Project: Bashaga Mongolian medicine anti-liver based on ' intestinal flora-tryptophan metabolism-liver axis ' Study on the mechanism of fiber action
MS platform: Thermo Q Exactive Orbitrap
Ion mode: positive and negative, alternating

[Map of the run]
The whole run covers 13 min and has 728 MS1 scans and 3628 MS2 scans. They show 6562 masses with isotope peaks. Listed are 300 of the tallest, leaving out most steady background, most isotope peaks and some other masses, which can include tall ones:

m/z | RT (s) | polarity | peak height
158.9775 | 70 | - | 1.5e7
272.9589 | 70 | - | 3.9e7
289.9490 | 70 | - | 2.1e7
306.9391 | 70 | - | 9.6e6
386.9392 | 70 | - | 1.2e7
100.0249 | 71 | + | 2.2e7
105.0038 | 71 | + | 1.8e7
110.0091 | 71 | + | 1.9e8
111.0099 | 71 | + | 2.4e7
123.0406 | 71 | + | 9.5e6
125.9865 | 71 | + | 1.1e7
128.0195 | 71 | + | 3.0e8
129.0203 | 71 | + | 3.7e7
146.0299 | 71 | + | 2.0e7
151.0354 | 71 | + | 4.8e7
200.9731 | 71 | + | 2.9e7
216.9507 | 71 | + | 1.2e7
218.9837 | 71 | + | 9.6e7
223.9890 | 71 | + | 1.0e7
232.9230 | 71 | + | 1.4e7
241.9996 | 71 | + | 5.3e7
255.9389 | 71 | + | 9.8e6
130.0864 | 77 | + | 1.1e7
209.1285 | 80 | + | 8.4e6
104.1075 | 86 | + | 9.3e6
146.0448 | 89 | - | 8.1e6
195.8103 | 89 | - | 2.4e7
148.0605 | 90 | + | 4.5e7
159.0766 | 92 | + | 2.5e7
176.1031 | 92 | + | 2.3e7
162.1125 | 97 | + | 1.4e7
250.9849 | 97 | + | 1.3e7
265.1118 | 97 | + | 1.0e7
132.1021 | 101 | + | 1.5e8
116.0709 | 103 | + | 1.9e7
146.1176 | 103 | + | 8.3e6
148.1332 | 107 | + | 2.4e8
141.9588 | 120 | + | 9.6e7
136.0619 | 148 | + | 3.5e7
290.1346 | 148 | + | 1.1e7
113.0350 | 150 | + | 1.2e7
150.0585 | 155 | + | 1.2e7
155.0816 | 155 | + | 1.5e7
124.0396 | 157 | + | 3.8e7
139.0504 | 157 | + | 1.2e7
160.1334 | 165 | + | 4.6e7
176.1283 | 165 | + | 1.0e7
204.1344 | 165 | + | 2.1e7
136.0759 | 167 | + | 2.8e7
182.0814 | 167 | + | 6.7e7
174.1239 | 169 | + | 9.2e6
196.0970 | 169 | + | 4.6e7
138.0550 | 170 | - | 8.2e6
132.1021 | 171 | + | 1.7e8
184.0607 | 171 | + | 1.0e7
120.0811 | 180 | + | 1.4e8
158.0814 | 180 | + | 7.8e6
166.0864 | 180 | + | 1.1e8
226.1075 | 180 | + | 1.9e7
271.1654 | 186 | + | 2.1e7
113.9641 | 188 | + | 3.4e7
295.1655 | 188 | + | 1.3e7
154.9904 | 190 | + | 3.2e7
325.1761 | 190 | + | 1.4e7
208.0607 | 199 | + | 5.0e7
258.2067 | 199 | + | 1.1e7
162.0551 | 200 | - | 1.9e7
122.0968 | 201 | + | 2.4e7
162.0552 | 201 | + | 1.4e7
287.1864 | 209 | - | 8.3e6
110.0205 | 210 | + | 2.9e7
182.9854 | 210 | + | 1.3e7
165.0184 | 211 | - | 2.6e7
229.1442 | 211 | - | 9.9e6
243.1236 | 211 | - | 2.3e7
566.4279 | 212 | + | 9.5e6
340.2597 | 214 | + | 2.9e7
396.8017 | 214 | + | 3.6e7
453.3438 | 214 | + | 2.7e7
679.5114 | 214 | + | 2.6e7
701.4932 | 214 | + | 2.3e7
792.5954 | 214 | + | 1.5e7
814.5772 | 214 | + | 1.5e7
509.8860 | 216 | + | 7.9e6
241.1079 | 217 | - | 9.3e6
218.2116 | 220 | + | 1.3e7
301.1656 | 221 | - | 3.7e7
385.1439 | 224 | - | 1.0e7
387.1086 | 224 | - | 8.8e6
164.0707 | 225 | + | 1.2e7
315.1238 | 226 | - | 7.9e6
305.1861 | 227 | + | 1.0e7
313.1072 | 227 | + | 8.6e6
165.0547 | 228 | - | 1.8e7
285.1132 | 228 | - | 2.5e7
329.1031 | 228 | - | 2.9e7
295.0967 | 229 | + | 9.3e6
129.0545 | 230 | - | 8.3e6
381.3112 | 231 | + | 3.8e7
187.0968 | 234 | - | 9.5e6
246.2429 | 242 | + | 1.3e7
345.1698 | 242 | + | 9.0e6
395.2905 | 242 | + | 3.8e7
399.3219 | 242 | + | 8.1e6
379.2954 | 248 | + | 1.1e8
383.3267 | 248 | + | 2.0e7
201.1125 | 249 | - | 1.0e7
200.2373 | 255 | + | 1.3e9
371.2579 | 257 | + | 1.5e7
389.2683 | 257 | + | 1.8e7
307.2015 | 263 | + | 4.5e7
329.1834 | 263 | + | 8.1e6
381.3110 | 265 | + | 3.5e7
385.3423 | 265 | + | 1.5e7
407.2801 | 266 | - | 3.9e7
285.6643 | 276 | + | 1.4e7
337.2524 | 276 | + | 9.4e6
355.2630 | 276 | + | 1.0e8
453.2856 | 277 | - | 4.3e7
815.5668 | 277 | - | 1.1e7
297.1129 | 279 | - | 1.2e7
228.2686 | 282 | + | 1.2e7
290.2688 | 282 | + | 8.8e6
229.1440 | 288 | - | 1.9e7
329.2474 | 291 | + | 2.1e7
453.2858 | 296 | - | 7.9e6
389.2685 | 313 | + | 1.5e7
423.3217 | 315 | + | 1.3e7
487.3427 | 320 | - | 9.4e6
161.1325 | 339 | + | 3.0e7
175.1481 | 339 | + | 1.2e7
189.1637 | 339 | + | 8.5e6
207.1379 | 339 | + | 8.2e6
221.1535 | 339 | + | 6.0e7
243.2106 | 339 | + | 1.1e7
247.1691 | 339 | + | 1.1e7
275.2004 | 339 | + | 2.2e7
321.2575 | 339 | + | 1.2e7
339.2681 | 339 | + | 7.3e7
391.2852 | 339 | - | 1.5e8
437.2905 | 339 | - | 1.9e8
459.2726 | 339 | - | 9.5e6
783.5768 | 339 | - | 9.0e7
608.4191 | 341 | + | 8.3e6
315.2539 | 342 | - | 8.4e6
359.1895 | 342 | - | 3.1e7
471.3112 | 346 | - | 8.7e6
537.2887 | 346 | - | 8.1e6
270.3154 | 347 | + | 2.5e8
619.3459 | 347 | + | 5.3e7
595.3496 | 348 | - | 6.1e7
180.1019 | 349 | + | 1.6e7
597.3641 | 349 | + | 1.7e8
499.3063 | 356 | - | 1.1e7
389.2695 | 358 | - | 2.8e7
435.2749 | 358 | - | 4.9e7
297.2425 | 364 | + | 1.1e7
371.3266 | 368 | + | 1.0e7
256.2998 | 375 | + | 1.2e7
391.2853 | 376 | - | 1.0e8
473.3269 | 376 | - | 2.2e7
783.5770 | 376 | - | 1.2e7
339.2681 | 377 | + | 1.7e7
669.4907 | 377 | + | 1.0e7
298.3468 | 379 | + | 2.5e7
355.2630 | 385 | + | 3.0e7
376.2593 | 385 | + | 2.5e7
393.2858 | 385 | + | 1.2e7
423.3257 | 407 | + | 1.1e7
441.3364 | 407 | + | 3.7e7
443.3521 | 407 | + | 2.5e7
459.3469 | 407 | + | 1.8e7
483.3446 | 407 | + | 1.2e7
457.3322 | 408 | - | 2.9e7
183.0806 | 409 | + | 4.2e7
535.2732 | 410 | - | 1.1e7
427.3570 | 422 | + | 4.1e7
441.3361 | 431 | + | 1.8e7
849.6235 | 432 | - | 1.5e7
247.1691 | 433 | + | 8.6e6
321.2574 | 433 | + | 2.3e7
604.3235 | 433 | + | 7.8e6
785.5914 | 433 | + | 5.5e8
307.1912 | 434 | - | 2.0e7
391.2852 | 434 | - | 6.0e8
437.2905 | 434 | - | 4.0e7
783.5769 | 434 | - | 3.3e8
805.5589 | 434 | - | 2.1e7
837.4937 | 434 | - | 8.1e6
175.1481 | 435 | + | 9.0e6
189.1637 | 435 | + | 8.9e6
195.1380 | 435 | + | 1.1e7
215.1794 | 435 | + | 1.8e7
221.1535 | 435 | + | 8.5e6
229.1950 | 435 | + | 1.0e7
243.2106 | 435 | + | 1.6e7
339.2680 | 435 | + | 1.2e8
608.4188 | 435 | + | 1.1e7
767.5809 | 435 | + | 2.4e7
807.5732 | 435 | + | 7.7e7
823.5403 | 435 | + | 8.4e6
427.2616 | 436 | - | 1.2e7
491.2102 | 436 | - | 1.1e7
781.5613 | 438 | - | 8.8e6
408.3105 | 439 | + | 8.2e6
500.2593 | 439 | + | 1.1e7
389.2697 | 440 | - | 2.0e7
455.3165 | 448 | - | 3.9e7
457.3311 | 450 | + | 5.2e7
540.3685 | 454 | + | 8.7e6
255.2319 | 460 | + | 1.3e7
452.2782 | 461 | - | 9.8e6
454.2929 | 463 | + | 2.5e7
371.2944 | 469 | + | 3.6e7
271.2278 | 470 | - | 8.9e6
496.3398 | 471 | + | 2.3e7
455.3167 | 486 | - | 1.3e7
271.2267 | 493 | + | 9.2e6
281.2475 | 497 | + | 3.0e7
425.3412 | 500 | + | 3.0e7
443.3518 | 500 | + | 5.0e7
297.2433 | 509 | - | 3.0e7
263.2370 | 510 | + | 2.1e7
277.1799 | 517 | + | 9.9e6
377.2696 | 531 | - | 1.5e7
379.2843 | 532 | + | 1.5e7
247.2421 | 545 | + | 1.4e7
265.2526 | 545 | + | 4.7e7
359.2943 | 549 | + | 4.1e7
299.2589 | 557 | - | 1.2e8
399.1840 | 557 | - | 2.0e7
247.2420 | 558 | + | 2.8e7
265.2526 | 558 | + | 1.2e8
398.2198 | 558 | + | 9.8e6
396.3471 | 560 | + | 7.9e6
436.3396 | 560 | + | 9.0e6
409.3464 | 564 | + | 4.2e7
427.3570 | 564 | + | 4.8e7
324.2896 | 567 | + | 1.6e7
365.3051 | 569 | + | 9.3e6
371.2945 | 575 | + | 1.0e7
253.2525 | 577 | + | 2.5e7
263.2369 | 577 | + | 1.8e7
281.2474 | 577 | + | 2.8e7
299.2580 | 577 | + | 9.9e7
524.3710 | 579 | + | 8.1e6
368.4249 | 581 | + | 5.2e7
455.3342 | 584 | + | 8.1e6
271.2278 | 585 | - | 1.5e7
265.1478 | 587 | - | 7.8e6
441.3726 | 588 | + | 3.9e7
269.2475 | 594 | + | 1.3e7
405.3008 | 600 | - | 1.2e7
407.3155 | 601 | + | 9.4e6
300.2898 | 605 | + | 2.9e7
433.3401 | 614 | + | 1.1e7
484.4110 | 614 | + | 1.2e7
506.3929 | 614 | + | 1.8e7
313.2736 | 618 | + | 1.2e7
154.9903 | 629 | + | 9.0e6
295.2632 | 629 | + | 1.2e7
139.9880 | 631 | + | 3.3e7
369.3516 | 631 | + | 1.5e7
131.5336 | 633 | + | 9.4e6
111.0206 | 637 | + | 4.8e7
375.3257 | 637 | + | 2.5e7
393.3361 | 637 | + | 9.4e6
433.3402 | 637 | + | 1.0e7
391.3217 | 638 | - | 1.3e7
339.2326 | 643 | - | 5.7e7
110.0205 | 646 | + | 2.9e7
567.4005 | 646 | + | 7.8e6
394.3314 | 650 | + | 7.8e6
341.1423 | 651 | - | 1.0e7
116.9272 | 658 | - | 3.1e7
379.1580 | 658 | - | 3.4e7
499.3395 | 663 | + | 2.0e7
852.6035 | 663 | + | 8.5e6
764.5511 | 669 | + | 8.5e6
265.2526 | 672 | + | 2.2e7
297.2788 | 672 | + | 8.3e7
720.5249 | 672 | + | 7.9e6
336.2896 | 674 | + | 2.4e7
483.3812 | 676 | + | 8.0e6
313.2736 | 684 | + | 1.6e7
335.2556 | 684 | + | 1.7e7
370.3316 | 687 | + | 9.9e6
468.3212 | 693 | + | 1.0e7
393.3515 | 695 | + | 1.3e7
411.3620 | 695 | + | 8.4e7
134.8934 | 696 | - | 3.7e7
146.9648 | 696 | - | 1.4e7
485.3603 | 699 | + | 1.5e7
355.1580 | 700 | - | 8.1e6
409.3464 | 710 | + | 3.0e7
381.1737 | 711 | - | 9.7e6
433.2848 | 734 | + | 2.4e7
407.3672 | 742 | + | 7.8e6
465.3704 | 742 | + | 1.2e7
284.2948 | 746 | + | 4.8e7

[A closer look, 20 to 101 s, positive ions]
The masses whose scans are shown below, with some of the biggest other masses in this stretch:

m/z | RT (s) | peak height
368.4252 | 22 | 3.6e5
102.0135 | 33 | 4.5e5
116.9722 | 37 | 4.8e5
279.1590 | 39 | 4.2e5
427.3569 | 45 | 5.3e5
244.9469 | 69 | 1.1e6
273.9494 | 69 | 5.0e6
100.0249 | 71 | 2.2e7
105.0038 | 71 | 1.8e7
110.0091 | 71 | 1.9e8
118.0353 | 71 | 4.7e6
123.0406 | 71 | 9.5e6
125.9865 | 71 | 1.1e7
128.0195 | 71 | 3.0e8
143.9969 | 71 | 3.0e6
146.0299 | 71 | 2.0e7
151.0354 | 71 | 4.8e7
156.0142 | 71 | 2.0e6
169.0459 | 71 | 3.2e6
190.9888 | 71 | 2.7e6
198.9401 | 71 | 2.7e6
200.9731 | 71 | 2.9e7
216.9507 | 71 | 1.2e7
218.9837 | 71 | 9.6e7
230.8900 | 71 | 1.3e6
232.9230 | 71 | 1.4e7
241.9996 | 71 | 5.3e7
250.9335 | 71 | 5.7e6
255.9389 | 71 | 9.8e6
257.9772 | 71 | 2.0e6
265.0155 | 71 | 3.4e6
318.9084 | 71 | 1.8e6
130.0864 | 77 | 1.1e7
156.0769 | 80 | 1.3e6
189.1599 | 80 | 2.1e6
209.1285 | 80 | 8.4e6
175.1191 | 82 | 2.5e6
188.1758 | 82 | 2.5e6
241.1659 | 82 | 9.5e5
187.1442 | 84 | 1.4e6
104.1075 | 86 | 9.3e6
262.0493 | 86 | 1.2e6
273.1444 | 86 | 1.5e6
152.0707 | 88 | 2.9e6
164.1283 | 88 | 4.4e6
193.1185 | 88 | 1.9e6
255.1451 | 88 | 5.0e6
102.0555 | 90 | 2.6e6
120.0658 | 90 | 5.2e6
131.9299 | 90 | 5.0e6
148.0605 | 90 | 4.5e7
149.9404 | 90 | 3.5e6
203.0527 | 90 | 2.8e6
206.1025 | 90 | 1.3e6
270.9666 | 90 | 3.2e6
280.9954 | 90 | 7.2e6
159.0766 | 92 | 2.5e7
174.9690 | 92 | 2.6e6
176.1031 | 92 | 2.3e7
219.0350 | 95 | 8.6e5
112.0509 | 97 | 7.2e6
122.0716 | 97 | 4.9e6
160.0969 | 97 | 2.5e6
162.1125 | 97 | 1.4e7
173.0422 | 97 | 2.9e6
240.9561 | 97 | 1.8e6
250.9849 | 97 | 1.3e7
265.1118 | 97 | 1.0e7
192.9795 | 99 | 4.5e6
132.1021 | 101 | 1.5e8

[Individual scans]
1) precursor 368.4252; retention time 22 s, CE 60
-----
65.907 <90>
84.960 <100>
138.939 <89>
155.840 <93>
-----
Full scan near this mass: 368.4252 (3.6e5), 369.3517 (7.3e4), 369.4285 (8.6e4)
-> Ion formula probably C25H54N+. Much of the strong signal is not assigned to this ion.

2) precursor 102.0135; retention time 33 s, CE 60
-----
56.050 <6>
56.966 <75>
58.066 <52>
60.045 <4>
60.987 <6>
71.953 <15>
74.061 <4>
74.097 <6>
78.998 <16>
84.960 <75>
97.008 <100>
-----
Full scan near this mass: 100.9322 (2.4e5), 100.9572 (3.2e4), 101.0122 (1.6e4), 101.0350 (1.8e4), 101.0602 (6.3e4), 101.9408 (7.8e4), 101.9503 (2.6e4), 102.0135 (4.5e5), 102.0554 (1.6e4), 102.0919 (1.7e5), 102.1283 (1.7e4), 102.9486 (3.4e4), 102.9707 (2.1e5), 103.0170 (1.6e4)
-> Reads as inorganic or metal-containing ion.

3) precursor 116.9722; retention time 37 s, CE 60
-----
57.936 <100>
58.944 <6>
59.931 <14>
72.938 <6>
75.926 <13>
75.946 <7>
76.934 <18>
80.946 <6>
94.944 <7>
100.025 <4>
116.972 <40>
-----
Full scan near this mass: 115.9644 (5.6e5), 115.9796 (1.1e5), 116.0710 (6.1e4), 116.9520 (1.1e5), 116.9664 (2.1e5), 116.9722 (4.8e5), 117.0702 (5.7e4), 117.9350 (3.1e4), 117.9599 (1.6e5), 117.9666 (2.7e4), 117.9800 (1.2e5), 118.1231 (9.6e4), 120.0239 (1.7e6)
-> Reads as inorganic or metal-containing ion.

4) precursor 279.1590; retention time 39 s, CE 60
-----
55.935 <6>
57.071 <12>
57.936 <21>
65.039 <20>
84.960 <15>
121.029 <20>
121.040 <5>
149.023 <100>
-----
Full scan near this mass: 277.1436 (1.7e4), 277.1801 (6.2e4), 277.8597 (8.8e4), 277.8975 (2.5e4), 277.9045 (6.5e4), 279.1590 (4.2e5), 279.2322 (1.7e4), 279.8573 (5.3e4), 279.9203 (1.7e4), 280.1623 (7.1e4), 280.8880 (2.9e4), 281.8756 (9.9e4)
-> C16H23O4+; most likely C16H22O4 as [M+H]+. No structure assigned. Likely class: Benzene and substituted derivatives.
Fragment ions:
57.071: C4H9+
65.039: C5H5+
121.029: C7H5O2+ (C9H18O2 lost)
149.023: C8H5O3+ (C8H18O lost)
Candidates for C16H22O4 [M+H]+, with the chance of each:
Dibutyl phthalate, CCCCOC(=O)c1ccccc1C(=O)OCCCC: 0.05
Octyl hydrogen phthalate, CCCCCCCCOC(=O)c1ccccc1C(=O)O: 0.05
other: 0.90

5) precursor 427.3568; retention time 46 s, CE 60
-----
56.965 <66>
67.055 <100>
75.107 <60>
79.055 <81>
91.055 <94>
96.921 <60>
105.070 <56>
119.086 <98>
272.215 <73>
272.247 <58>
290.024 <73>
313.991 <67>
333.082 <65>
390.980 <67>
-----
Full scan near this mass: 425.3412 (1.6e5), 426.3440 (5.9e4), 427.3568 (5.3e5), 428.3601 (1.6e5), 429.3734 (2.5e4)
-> Ion formula probably C29H47O2+. Much of the strong signal is not assigned to this ion.

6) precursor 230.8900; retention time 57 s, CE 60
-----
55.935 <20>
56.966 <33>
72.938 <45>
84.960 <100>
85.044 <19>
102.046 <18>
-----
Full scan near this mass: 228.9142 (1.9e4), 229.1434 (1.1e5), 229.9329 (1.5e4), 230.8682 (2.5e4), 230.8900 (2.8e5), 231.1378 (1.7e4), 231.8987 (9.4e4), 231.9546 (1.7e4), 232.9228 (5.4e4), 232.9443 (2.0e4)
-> Reads as inorganic or metal-containing ion.

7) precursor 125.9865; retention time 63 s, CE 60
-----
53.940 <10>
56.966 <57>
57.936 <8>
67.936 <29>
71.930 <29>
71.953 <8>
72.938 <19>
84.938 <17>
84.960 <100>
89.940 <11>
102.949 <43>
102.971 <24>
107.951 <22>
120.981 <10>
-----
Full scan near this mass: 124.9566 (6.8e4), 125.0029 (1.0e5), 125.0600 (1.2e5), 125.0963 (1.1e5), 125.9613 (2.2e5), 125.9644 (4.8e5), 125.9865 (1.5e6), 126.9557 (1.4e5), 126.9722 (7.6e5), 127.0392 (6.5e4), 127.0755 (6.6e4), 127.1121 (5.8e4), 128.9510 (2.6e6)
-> Reads as inorganic or metal-containing ion.

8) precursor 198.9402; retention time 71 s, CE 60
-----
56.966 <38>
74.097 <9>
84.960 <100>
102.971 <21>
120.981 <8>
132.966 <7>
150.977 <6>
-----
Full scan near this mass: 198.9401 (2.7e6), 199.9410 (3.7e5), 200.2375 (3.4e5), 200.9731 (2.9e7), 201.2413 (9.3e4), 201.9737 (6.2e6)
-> Reads as inorganic or metal-containing ion.

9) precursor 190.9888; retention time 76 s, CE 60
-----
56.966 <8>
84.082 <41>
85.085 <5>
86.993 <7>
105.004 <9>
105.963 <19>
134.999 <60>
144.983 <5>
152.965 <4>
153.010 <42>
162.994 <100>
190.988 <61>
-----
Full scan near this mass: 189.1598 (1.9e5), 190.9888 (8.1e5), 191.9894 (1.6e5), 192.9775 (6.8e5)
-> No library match. No confident formula. Losses from the precursor: CO to 162.994.

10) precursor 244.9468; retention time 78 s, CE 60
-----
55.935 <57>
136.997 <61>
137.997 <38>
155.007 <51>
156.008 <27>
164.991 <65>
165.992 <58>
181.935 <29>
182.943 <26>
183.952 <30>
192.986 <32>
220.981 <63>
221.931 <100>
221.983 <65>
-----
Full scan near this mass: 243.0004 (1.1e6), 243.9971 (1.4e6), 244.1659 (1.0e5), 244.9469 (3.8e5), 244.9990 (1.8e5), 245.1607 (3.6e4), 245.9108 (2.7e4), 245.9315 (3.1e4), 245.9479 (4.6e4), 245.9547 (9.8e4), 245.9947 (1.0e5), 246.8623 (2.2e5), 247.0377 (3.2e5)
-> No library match. No confident formula. Losses from the precursor: SO3 to 164.991.

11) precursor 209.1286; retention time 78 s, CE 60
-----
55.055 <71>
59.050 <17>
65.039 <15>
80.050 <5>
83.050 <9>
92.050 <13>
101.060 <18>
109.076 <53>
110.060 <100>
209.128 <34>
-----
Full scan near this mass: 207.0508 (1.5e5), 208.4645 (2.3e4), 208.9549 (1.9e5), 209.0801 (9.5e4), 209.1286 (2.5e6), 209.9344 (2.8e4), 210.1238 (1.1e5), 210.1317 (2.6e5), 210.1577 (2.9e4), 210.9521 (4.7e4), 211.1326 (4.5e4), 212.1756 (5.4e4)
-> Ion formula C11H17N2O2+; adduct and structure open.
Fragment ions:
55.055: C4H7+ (C7H10N2O2 lost)
59.050: C3H7O+ (C8H10N2O lost)
65.039: C5H5+ (C6H12N2O2 lost)
80.050: C5H6N+ (C6H11NO2 lost)
83.050: C5H7O+ (C6H10N2O lost)
92.050: C6H6N+ (C5H11NO2 lost)
101.060: C5H9O2+ (C6H8N2 lost)
109.076: C6H9N2+ (C5H8O2 lost)
110.060: C6H8NO+ (C5H9NO lost)
209.128: C11H17N2O2+ precursor

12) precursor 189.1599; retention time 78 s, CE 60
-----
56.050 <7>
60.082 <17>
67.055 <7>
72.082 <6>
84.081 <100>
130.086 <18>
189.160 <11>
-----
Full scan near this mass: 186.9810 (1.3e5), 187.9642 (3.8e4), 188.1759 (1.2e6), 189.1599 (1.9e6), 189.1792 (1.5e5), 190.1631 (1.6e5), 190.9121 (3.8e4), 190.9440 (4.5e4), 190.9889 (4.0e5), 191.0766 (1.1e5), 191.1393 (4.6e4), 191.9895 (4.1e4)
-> Level 2: Nepsilon,nepsilon,nepsilon-trimethyllysine | C9H20N2O2 | [M+H]+ | C[N+](C)(C)CCCCC(N)C(=O)[O-].
Fragment ions:
56.050: C3H6N+ (C6H15NO2 lost)
60.082: C3H10N+ protonated trimethylamine
67.055: C5H7+
84.081: C5H10N+ (C4H11NO2 lost)
130.086: C6H12NO2+ (C3H9N lost)
189.160: C9H21N2O2+ precursor

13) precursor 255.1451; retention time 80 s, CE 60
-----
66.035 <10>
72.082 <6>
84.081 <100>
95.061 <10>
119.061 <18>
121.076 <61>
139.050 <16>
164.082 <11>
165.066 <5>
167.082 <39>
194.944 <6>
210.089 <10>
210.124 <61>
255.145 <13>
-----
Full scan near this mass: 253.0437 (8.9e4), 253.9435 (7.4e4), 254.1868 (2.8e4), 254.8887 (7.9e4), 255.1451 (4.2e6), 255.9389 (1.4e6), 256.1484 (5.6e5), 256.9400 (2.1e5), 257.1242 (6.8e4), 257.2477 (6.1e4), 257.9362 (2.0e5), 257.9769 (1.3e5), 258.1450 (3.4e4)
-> Ion formula C11H19N4O3+; adduct and structure open.
Fragment ions:
66.035: C4H4N+ (C7H15N3O3 lost)
72.082: C4H10N+ (C7H9N3O3 lost)
84.081: C5H10N+ (C6H9N3O3 lost)
95.061: C5H7N2+ (C6H12N2O3 lost)
119.061: C7H7N2+ (C4H12N2O3 lost)
121.076: C7H9N2+ (C4H10N2O3 lost)
139.050: C6H7N2O2+ (C5H12N2O lost)
164.082: C8H10N3O+ (C3H9NO2 lost)
165.066: C8H9N2O2+ (C3H10N2O lost)
167.082: C8H11N2O2+ (C3H8N2O lost)
210.089: C9H12N3O3+ (C2H7N lost)
255.145: C11H19N4O3+ precursor

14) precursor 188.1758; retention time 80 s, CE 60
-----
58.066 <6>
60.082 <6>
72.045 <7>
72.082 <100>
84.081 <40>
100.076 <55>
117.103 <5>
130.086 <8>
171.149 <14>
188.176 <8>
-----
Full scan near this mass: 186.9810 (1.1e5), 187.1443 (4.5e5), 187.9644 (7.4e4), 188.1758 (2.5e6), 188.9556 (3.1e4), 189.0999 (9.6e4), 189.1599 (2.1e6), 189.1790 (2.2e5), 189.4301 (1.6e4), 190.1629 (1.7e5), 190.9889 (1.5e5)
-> C9H21N3O, [M+H]+: N1-Acetylspermidine or an isomer (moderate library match). CC(=O)NCCCNCCCCN.
Fragment ions:
58.066: C3H8N+ (C6H14N2O lost)
72.045: C3H6NO+ (C6H16N2 lost)
72.082: C4H10N+ (C5H12N2O lost)
84.081: C5H10N+ (C4H12N2O lost)
100.076: C5H10NO+ (C4H12N2 lost)
117.103: C5H13N2O+ (C4H9N lost)
171.149: C9H19N2O+ (NH3 lost)
188.176: C9H22N3O+ precursor

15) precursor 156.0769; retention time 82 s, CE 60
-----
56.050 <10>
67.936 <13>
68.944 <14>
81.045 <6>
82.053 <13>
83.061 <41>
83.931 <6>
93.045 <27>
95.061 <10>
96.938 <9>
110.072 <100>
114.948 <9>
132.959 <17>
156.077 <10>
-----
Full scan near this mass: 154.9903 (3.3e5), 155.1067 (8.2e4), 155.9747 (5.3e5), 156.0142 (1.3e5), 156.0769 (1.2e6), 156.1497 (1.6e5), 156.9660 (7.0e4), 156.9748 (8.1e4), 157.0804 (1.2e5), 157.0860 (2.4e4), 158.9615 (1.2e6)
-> Likely histidine, NC(Cc1c[nH]cn1)C(=O)O (C6H9N3O2, [M+H]+).
Fragment ions:
56.050: C3H6N+ (C3H4N2O2 lost)
81.045: C4H5N2+ (piece *Cc1c[nH]cn1)
83.061: C4H7N2+ (piece *Cc1c[nH]cn1)
93.045: C5H5N2+ (CH5NO2 lost)
95.061: C5H7N2+ (CH3NO2 lost)
110.072: C5H8N3+ histidine immonium
156.077: C6H10N3O2+ precursor
Candidates for C6H9N3O2 [M+H]+, with the chance of each:
histidine, NC(Cc1c[nH]cn1)C(=O)O: 0.89
other: 0.11

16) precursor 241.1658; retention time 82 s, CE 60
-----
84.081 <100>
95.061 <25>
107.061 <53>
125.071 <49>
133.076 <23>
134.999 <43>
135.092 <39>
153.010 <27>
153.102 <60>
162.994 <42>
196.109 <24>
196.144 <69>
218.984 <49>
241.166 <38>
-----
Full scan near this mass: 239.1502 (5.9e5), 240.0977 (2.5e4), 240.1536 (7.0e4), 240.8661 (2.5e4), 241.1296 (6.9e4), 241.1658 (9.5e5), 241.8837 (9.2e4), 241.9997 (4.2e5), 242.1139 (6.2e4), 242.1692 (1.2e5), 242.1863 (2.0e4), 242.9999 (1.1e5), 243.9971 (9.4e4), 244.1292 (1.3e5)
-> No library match. No confident formula. Losses from the precursor: CH3NO to 196.144, C2H7N to 196.109. Fragments with one fitting formula: 125.071 C6H9N2O+, 107.061 C6H7N2+, 95.061 C5H7N2+, 84.081 C5H10N+. Commonly read as 84.081 (lysine or pipecolate immonium), though other structures fit.

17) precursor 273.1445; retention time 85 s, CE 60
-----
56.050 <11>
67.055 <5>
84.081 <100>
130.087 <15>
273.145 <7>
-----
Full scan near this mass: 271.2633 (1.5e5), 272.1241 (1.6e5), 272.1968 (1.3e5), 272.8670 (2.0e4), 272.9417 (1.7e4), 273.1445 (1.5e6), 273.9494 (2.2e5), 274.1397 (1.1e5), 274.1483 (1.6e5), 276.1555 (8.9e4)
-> Ion formula C12H21N2O5+; adduct and structure open.
Fragment ions:
56.050: C3H6N+
67.055: C5H7+
84.081: C5H10N+ (C7H11NO5 lost)
130.087: C6H12NO2+ (C6H9NO3 lost)
273.145: C12H21N2O5+ precursor

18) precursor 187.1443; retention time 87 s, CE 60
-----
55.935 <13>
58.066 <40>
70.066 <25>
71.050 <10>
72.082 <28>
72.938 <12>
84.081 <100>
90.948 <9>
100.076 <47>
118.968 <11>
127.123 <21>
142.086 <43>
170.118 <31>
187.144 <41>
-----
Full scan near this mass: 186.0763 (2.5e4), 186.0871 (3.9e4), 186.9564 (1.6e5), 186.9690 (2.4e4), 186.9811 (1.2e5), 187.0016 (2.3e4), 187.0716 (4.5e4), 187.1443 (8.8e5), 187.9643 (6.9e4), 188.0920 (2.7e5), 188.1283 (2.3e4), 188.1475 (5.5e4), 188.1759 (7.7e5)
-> Ion formula C9H19N2O2+; adduct and structure open.
Fragment ions:
58.066: C3H8N+ (C6H11NO2 lost)
70.066: C4H8N+ (C5H11NO2 lost)
71.050: C4H7O+ (C5H12N2O lost)
72.082: C4H10N+ (C5H9NO2 lost)
84.081: C5H10N+ (C4H9NO2 lost)
100.076: C5H10NO+ (C4H9NO lost)
127.123: C7H15N2+ (C2H4O2 lost)
142.086: C7H12NO2+ (C2H7N lost)
170.118: C9H16NO2+ (NH3 lost)
187.144: C9H19N2O2+ precursor

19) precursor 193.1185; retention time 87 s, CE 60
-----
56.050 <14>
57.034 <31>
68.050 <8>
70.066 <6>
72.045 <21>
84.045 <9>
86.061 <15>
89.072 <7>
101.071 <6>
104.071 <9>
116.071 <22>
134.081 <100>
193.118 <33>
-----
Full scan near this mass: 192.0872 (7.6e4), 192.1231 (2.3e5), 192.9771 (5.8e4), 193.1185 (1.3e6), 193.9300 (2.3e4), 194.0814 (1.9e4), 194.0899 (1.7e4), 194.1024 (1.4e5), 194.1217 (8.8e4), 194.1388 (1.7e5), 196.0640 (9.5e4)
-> C7H17N2O4+; most likely C7H16N2O4 as [M+H]+. No structure assigned.
Fragment ions:
56.050: C3H6N+ (C4H11NO4 lost)
57.034: C3H5O+ (C4H12N2O3 lost)
68.050: C4H6N+
70.066: C4H8N+ (C3H9NO4 lost)
72.045: C3H6NO+ (C4H11NO3 lost)
84.045: C4H6NO+
86.061: C4H8NO+ (C3H9NO3 lost)
89.072: C3H9N2O+ (C4H8O3 lost)
101.071: C4H9N2O+ (C3H8O3 lost)
104.071: C4H10NO2+ (C3H7NO2 lost)
116.071: C5H10NO2+ (C2H7NO2 lost)
134.081: C5H12NO3+ (C2H5NO lost)
193.118: C7H17N2O4+ precursor
Candidates for C7H16N2O4 [M+H]+, with the chance of each:
NC(=O)CCNC(CO)(CO)CO: 0.49
other: 0.51

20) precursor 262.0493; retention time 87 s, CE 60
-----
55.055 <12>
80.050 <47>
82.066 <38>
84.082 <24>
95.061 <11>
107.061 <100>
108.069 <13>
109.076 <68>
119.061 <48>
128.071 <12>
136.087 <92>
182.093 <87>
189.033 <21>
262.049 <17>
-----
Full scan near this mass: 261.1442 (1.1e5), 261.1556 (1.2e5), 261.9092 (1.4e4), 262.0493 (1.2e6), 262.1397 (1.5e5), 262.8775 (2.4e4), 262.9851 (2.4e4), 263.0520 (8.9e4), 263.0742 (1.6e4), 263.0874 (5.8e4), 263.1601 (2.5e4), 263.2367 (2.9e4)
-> C8H12N3O5S+; most likely C8H11N3O5S as [M+H]+. No structure assigned.
Fragment ions:
55.055: C4H7+
80.050: C5H6N+ (C3H6N2O5S lost)
82.066: C5H8N+ (C3H4N2O5S lost)
84.082: C5H10N+ (C3H2N2O5S lost)
95.061: C5H7N2+ (C3H5NO5S lost)
107.061: C6H7N2+ (C2H5NO5S lost)
108.069: C6H8N2+•
109.076: C6H9N2+ (C2H3NO5S lost)
119.061: C7H7N2+ (CH5NO5S lost)
128.071: C6H10NO2+ (C2H2N2O3S lost)
136.087: C7H10N3+ (CH2O5S lost)
182.093: C8H12N3O2+ (SO3 lost)
189.033: C6H9N2O3S+ (C2H3NO2 lost)
262.049: C8H12N3O5S+ precursor

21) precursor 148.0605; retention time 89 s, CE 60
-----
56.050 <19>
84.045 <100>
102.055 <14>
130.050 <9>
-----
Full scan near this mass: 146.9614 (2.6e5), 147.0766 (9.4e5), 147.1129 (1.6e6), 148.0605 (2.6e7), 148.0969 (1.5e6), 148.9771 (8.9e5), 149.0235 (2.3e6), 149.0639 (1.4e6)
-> Neutral formula C5H9NO4 ([M+H]+); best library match glutamic acid, SMILES NC(CCC(=O)O)C(=O)O.
Fragment ions:
56.050: C3H6N+ (C2H4O4 lost)
84.045: C4H6NO+ (CH2O2 + H2O lost)
102.055: C4H8NO2+ (CH2O2 lost)
130.050: C5H8NO3+ (H2O lost)

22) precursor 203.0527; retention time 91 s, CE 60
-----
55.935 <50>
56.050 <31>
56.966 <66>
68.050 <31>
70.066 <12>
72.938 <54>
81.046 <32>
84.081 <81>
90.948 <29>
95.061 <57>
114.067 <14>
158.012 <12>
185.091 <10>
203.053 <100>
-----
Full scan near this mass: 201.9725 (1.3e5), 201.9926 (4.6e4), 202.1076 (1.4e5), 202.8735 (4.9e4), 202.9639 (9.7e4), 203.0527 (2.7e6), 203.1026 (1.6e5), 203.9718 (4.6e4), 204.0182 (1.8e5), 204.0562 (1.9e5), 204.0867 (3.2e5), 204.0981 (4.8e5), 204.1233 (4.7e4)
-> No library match. No confident formula. Fragments with one fitting formula: 95.061 C5H7N2+.

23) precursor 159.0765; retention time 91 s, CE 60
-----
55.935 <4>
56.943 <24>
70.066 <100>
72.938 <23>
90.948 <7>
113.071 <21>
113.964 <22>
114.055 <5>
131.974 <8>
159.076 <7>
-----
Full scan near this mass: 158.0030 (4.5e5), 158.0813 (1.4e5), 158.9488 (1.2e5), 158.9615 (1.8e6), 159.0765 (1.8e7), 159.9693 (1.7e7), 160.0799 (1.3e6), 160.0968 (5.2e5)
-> Ion formula C6H11N2O3+; adduct and structure open. Likely class: Carboxylic acids and derivatives.
Fragment ions:
70.066: C4H8N+ (C2H3NO3 lost)
113.071: C5H9N2O+ (CH2O2 lost)
114.055: C5H8NO2+ (CH3NO lost)
159.076: C6H11N2O3+ precursor

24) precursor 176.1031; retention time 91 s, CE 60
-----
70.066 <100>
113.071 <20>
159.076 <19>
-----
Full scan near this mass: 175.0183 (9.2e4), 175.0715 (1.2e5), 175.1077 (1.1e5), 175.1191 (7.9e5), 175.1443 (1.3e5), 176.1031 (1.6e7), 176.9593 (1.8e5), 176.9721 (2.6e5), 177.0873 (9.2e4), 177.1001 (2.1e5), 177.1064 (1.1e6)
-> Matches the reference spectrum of Citrulline. Formula C6H13N3O3, ion [M+H]+, structure N=C(O)NCCCC(N)C(=O)O.
Fragment ions:
70.066: C4H8N+ (C2H6N2O3 lost)
113.071: C5H9N2O+ (CH5NO2 lost)
159.076: C6H11N2O3+ (NH3 lost)

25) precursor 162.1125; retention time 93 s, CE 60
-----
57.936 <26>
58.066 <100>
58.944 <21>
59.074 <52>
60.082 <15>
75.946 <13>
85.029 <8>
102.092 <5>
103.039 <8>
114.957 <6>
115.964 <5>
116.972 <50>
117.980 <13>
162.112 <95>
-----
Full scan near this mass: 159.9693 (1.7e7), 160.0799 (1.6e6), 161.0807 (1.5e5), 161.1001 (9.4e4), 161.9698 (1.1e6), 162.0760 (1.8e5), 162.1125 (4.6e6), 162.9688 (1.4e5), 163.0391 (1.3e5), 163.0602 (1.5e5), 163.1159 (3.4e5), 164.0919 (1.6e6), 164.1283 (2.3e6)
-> Ion formula C7H16NO3+; adduct and structure open.
Fragment ions:
58.066: C3H8N+ (C4H8O3 lost)
60.082: C3H10N+ (C4H6O3 lost)
85.029: C4H5O2+
102.092: C5H12NO+ (C2H4O2 lost)
103.039: C4H7O3+ (C3H9N lost)
162.112: C7H16NO3+ precursor

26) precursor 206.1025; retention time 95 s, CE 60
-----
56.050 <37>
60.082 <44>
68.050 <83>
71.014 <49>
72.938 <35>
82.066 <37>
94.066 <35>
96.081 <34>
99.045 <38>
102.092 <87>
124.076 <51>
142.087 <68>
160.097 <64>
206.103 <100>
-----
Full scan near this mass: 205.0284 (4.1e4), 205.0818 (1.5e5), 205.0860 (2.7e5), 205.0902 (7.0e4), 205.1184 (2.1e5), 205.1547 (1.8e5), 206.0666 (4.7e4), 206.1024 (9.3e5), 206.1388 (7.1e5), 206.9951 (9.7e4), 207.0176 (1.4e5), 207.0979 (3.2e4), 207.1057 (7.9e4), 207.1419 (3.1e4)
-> C8H16NO5+; most likely C8H15NO5 as [M+H]+. No structure assigned.
Fragment ions:
56.050: C3H6N+ (C5H10O5 lost)
60.082: C3H10N+ (C5H6O5 lost)
68.050: C4H6N+ (C4H10O5 lost)
71.014: C3H3O2+ (C5H13NO3 lost)
82.066: C5H8N+ (C3H8O5 lost)
94.066: C6H8N+
96.081: C6H10N+ (C2H6O5 lost)
99.045: C5H7O2+ (C3H9NO3 lost)
102.092: C5H12NO+ (C3H4O4 lost)
124.076: C7H10NO+
142.087: C7H12NO2+ (CH2O2 + H2O lost)
160.097: C7H14NO3+ (CH2O2 lost)
206.103: C8H16NO5+ precursor

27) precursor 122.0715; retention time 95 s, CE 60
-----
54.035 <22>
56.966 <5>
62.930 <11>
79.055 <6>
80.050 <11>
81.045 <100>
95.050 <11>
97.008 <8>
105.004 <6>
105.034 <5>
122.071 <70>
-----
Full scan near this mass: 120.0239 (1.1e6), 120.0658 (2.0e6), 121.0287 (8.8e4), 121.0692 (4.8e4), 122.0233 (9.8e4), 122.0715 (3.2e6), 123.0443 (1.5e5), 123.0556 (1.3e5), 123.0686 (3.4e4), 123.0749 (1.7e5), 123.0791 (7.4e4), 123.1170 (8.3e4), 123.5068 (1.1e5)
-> Ion formula C6H8N3+; adduct and structure open.
Fragment ions:
54.035: C3H4N+ (C3H4N2 lost)
80.050: C5H6N+ (CH2N2 lost)
81.045: C4H5N2+ (C2H3N lost)
122.071: C6H8N3+ precursor

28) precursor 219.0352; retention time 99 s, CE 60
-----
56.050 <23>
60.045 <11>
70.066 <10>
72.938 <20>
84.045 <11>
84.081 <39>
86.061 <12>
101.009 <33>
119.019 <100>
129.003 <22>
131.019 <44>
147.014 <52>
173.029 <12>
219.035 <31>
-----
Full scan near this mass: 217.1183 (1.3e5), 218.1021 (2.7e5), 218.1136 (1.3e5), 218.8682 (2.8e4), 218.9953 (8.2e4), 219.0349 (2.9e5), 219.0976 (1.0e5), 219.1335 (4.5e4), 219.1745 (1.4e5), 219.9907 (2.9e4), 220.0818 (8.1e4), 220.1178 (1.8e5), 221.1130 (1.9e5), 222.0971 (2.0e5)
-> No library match. No confident formula. The spectrum may be mixed.

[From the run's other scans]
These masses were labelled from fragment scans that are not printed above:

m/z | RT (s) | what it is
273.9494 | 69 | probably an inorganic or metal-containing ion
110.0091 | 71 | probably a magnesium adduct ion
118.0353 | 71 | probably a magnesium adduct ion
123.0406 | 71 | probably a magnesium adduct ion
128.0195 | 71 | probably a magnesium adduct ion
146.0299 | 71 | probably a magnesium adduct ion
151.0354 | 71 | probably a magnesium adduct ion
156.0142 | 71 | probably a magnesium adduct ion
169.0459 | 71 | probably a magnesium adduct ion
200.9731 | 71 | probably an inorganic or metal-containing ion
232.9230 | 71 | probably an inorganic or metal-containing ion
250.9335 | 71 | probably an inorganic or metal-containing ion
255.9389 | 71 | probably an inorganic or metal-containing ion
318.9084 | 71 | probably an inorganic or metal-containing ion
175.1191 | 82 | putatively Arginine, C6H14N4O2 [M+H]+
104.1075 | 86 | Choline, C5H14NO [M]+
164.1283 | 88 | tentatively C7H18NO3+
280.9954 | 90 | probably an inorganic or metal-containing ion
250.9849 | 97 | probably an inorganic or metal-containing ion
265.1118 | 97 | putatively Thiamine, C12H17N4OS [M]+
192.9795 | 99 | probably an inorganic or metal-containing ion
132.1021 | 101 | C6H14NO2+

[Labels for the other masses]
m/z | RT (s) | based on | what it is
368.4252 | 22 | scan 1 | tentatively C25H54N+ (the spectrum may be mixed)
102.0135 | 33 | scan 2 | probably an inorganic or metal-containing ion
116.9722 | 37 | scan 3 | probably an inorganic or metal-containing ion
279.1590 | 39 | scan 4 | probably C16H22O4 [M+H]+
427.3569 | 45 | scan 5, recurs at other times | tentatively C29H47O2+ (the spectrum may be mixed) (perhaps background, or a peak's tail)
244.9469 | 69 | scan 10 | unknown
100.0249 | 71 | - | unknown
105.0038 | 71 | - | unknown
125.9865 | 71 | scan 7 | probably an inorganic or metal-containing ion
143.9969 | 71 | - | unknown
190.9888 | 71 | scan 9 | unknown
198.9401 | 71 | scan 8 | probably an inorganic or metal-containing ion
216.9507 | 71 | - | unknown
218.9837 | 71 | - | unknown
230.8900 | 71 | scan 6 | probably an inorganic or metal-containing ion
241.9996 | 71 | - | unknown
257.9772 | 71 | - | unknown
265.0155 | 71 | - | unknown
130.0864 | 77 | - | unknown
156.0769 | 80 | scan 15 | likely histidine, C6H9N3O2 [M+H]+
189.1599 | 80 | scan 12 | putatively Nepsilon,nepsilon,nepsilon-trimethyllysine, C9H20N2O2 [M+H]+
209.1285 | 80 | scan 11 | C11H17N2O2+
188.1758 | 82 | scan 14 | tentatively N1-Acetylspermidine or an isomer, C9H21N3O [M+H]+
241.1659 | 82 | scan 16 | unknown
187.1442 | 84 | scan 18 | C9H19N2O2+
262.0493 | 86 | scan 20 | probably C8H11N3O5S [M+H]+
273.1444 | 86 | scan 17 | C12H21N2O5+
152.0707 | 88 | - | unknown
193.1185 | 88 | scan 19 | probably C7H16N2O4 [M+H]+
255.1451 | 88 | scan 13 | C11H19N4O3+
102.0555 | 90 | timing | probably an in-source fragment of the molecule that gives 148.0605 (putatively glutamic acid)
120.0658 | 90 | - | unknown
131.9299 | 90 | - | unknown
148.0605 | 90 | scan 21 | putatively glutamic acid, C5H9NO4 [M+H]+
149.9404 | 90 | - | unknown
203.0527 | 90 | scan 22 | unknown
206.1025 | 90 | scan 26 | probably C8H15NO5 [M+H]+
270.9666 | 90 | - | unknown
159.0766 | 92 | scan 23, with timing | probably [M+H-NH3]+ of the molecule that gives 176.1031 (putatively Citrulline)
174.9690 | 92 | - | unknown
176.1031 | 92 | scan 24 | putatively Citrulline, C6H13N3O3 [M+H]+
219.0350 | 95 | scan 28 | unknown
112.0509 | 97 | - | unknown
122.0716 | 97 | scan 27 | C6H8N3+
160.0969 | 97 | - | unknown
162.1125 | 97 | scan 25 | C7H16NO3+
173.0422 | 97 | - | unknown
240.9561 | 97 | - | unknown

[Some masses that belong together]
- At 90 s, 2 masses probably come from one molecule, putatively glutamic acid (C5H9NO4): 148.0605 [M+H]+ and 102.0555 fragment.
- At 92 s, 2 masses probably come from one molecule, putatively Citrulline (C6H13N3O3): 176.1031 [M+H]+ and 159.0766 [M+H-NH3]+.